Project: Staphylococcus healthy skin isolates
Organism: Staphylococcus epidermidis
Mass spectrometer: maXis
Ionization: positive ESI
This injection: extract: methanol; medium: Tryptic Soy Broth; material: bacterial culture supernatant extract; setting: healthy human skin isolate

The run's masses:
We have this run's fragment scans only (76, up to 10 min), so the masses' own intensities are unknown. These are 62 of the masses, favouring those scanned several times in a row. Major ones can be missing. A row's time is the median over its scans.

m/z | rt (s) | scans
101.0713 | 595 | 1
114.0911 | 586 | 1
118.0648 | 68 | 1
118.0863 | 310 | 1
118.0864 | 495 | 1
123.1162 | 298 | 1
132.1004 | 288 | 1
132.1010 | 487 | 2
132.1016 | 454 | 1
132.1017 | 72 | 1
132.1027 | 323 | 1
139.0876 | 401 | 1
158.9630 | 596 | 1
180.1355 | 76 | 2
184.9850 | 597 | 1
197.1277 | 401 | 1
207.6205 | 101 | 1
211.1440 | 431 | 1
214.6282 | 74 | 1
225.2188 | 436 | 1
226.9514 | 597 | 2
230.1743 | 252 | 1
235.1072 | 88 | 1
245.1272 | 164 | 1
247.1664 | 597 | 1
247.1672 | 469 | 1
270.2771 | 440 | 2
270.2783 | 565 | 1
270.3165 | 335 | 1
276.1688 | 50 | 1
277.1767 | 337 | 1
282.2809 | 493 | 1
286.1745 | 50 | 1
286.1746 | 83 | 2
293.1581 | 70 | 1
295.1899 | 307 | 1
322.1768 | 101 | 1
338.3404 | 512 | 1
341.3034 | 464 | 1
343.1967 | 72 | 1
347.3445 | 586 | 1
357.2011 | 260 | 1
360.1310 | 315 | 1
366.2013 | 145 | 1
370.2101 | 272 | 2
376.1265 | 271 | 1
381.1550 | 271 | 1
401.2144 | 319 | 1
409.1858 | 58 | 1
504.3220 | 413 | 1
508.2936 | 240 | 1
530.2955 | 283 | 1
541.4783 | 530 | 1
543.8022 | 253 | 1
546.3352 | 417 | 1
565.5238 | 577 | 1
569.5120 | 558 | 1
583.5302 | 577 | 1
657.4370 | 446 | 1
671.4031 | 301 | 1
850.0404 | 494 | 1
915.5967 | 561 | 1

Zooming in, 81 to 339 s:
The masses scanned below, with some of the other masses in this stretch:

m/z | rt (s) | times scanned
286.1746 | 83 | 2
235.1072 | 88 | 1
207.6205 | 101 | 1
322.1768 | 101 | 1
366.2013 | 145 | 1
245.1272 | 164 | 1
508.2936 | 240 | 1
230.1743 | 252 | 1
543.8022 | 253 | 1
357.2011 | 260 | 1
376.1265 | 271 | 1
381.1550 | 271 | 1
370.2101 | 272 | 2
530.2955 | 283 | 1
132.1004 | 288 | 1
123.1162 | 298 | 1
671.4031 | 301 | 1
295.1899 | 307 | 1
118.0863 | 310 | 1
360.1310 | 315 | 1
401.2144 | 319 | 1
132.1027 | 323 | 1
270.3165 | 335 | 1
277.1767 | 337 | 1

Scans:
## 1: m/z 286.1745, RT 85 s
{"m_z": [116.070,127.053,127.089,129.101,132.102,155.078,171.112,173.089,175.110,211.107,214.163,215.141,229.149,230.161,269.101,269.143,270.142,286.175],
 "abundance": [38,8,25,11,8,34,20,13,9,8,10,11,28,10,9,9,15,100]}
Composition C13H24N3O4+; not identified further. A better scan would help confirm this.

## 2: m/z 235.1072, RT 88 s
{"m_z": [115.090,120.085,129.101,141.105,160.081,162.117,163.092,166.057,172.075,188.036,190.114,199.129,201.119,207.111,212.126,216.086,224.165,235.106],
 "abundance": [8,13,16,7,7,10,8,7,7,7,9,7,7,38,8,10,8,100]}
Tentative composition C12H15N2O3+.

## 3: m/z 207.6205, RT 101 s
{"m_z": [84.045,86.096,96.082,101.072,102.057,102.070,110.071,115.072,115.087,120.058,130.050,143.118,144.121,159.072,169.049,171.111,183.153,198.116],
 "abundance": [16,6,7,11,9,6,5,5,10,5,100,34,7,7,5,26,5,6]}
No annotation.

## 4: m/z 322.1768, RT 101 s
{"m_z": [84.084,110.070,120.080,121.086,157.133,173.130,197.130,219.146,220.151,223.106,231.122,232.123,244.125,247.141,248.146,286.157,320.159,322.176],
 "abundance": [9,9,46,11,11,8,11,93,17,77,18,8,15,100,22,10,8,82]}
Tentative composition C16H24N3O4+.
Candidates for C16H23N3O4 [M+H]+, with the chance of each: 0.21 Val-Phe-Gly, CC(C)C(N)C(=O)NC(Cc1ccccc1)C(=O)NCC(=O)O | 0.08 Phe-Val-Gly, CC(C)C(NC(=O)C(N)Cc1ccccc1)C(=O)NCC(=O)O | 0.05 CCCC(N)C(=O)NC(Cc1ccccc1)C(=O)NCC(=O)O (in silico) | 0.66 other
Annotated peaks: 322.176 = C16H24N3O4+ precursor | 286.157 = C16H20N3O2+ (loss of 2 H2O) | 247.141 = C14H19N2O2+ (loss of C2H5NO2) | 223.106 = C11H15N2O3+ (loss of C5H9NO) | 197.130 = C10H17N2O2+ | 173.130 = C8H17N2O2+ | 157.133 = C8H17N2O+ | 120.080 = C8H10N+ | 110.070 = C5H8N3+

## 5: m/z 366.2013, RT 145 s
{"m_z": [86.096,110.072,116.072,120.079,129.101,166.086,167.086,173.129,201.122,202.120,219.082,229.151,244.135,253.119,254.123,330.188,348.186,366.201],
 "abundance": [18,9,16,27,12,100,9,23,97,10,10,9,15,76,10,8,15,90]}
C18H28N3O5+; most likely C18H27N3O5 as [M+H]+. No structure assigned.
Candidates for C18H27N3O5 [M+H]+, with the chance of each: 0.20 Leu-Ser-Phe, CC(C)CC(N)C(=O)NC(CO)C(=O)NC(Cc1ccccc1)C(=O)O | 0.18 Ser-Leu-Phe, CC(C)CC(NC(=O)C(N)CO)C(=O)NC(Cc1ccccc1)C(=O)O | 0.07 Ile-Ser-Phe, CCC(C)C(N)C(=O)NC(CO)C(=O)NC(Cc1ccccc1)C(=O)O | 0.06 Ser-Ile-Phe, CCC(C)C(NC(=O)C(N)CO)C(=O)NC(Cc1ccccc1)C(=O)O | 0.03 CC(C)CC(NC(=O)C(O)CN)C(=O)NC(Cc1ccccc1)C(=O)O | 0.46 other
Annotated peaks: 366.201 = C18H28N3O5+ precursor | 244.135 = C15H18NO2+ | 219.082 = C16H11O+ | 201.122 = C9H17N2O3+ | 173.129 = C8H17N2O2+ | 167.086 = C13H11+ | 166.086 = C9H12NO2+ | 129.101 = C6H13N2O+ | 120.079 = C8H10N+ | 110.072 = C5H8N3+ | 86.096 = C5H12N+

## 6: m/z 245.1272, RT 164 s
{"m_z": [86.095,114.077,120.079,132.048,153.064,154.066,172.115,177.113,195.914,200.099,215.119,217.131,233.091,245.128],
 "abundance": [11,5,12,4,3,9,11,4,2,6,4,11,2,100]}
C14H17N2O2+; most likely C14H16N2O2 as [M+H]+. No structure assigned. A better scan would help confirm this.
Candidates for C14H16N2O2 [M+H]+, with the chance of each: 0.38 cyclo(L-Phe-D-Pro), O=C1NC(Cc2ccccc2)C(=O)N2CCCC12 | 0.62 other
Annotated peaks: 245.128 = C14H17N2O2+ precursor | 217.131 = C13H17N2O+ (loss of CO) | 215.119 = C13H15N2O+ (loss of CH2O) | 154.066 = C11H8N+ (loss of C3H9NO2) | 153.064 = C7H9N2O2+ (loss of C7H8) | 120.079 = C8H10N+ | 86.095 = C5H12N+

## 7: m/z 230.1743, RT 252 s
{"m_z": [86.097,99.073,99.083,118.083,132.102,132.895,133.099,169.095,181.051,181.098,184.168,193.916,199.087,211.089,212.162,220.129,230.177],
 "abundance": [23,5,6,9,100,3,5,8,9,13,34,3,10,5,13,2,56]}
C12H24NO3+; most likely C12H23NO3 as [M+H]+. No structure assigned. A better scan would help confirm this.
Annotated peaks: 230.177 = C12H24NO3+ precursor | 212.162 = C12H22NO2+ (loss of H2O) | 184.168 = C11H22NO+ (loss of CH2O2) | 132.102 = C6H14NO2+ (loss of C6H10O) | 86.097 = C5H12N+

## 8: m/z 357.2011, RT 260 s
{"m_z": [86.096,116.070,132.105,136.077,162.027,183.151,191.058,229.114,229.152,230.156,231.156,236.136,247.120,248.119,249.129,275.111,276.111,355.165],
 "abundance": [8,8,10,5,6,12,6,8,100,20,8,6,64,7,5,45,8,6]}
Fragments with one fitting formula: 116.070 C5H10NO2+, 86.096 C5H12N+.

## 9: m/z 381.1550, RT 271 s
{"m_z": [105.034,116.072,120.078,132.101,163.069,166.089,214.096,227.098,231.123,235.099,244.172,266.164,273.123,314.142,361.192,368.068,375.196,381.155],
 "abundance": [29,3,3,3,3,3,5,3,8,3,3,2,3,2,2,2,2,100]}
Mass differences fit C6H10O4 to 235.099. Fragments with one fitting formula: 116.072 C5H10NO2+.

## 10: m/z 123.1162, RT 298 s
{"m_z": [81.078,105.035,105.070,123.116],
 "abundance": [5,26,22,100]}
Composition C9H15+; not identified further. A better scan would help confirm this.

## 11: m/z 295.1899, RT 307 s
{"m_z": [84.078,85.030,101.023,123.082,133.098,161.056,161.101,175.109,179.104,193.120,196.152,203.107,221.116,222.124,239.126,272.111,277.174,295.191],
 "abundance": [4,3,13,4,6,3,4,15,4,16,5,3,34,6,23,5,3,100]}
C17H27O4+; most likely C17H26O4 as [M+H]+. No structure assigned.
Annotated peaks: 295.191 = C17H27O4+ precursor | 239.126 = C13H19O4+ (loss of C4H8) | 221.116 = C13H17O3+ (loss of C4H10O) | 193.120 = C12H17O2+ | 175.109 = C12H15O+ | 101.023 = C4H5O3+ | 85.030 = C4H5O2+

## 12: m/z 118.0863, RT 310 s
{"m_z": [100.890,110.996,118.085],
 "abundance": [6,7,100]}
Tentative composition C5H12NO2+. Possibly formed in the source.

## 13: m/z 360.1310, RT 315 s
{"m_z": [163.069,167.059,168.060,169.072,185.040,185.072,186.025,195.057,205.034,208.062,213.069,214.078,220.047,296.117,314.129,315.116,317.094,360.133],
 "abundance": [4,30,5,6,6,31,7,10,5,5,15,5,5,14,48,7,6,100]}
[M+H]+ of C21H17N3O3; best candidate, uncertain: O=C(NC(Cc1ccccc1)C(=O)O)c1nccc2c1[nH]c1ccccc12.
Candidates for C21H17N3O3 [M+H]+, with the chance of each: 0.69 O=C(NC(Cc1ccccc1)C(=O)O)c1nccc2c1[nH]c1ccccc12 | 0.06 O=C(NC(Cc1ccccc1)C(=O)O)c1cc2c(cn1)[nH]c1ccccc12 | 0.25 other
Annotated peaks: 360.133 = C21H18N3O3+ precursor | 317.094 = C19H13N2O3+ (loss of C2H5N) | 315.116 = C20H15N2O2+ (loss of CH3NO) | 314.129 = C20H16N3O+ (loss of CH2O2) | 296.117 = C20H14N3+ (loss of CH2O2 + H2O) | 213.069 = C17H9+ | 195.057 = C12H7N2O+ | 185.072 = C11H9N2O+ | 167.059 = C11H7N2+

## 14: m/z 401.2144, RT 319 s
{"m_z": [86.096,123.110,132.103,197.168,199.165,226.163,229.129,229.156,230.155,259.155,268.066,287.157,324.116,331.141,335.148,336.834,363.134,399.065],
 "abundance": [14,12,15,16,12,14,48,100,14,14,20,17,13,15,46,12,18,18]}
Fragments with one fitting formula: 132.103 C6H14NO2+, 86.096 C5H12N+.

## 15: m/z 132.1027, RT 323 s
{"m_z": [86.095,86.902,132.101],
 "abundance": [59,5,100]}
C6H14NO2+; most likely C6H13NO2 as [M+H]+. No structure assigned. Likely class: Carboxylic acids and derivatives. A better scan would help confirm this.
Candidates for C6H13NO2 [M+H]+, with the chance of each: 0.45 Leucine, CC(C)CC(N)C(=O)O | 0.07 Isoleucine, CCC(C)C(N)C(=O)O | 0.48 other
Annotated peaks: 132.101 = C6H14NO2+ precursor | 86.095 = C5H12N+ (loss of CH2O2)

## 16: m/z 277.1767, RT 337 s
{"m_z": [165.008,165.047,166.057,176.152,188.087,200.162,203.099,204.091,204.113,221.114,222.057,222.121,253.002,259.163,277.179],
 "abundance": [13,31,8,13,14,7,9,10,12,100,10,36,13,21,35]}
Tentative composition C17H25O3+. A better scan would help confirm this. Much of the strong signal is not assigned to this ion.

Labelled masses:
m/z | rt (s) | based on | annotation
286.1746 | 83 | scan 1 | probably C13H24N3O4+
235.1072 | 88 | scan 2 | tentatively C12H15N2O3+
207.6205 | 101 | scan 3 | no label
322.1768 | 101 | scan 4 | tentatively C16H24N3O4+
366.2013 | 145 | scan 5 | probably C18H27N3O5 [M+H]+
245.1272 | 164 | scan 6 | probably C14H16N2O2 [M+H]+
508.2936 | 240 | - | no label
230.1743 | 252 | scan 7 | probably C12H23NO3 [M+H]+
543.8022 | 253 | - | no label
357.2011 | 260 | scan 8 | no label
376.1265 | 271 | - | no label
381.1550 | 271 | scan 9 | no label
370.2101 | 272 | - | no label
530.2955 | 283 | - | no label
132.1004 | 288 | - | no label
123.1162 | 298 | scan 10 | probably C9H15+
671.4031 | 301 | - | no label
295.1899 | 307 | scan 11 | probably C17H26O4 [M+H]+
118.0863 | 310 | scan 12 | tentatively C5H12NO2+
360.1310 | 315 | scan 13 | tentatively O=C(NC(Cc1ccccc1)C(=O)O)c1nccc2c1[nH]c1ccccc12, C21H17N3O3 [M+H]+
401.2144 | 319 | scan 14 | no label
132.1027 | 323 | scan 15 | probably C6H13NO2 [M+H]+
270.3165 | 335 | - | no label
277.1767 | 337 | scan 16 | tentatively C17H25O3+ (the spectrum may be mixed)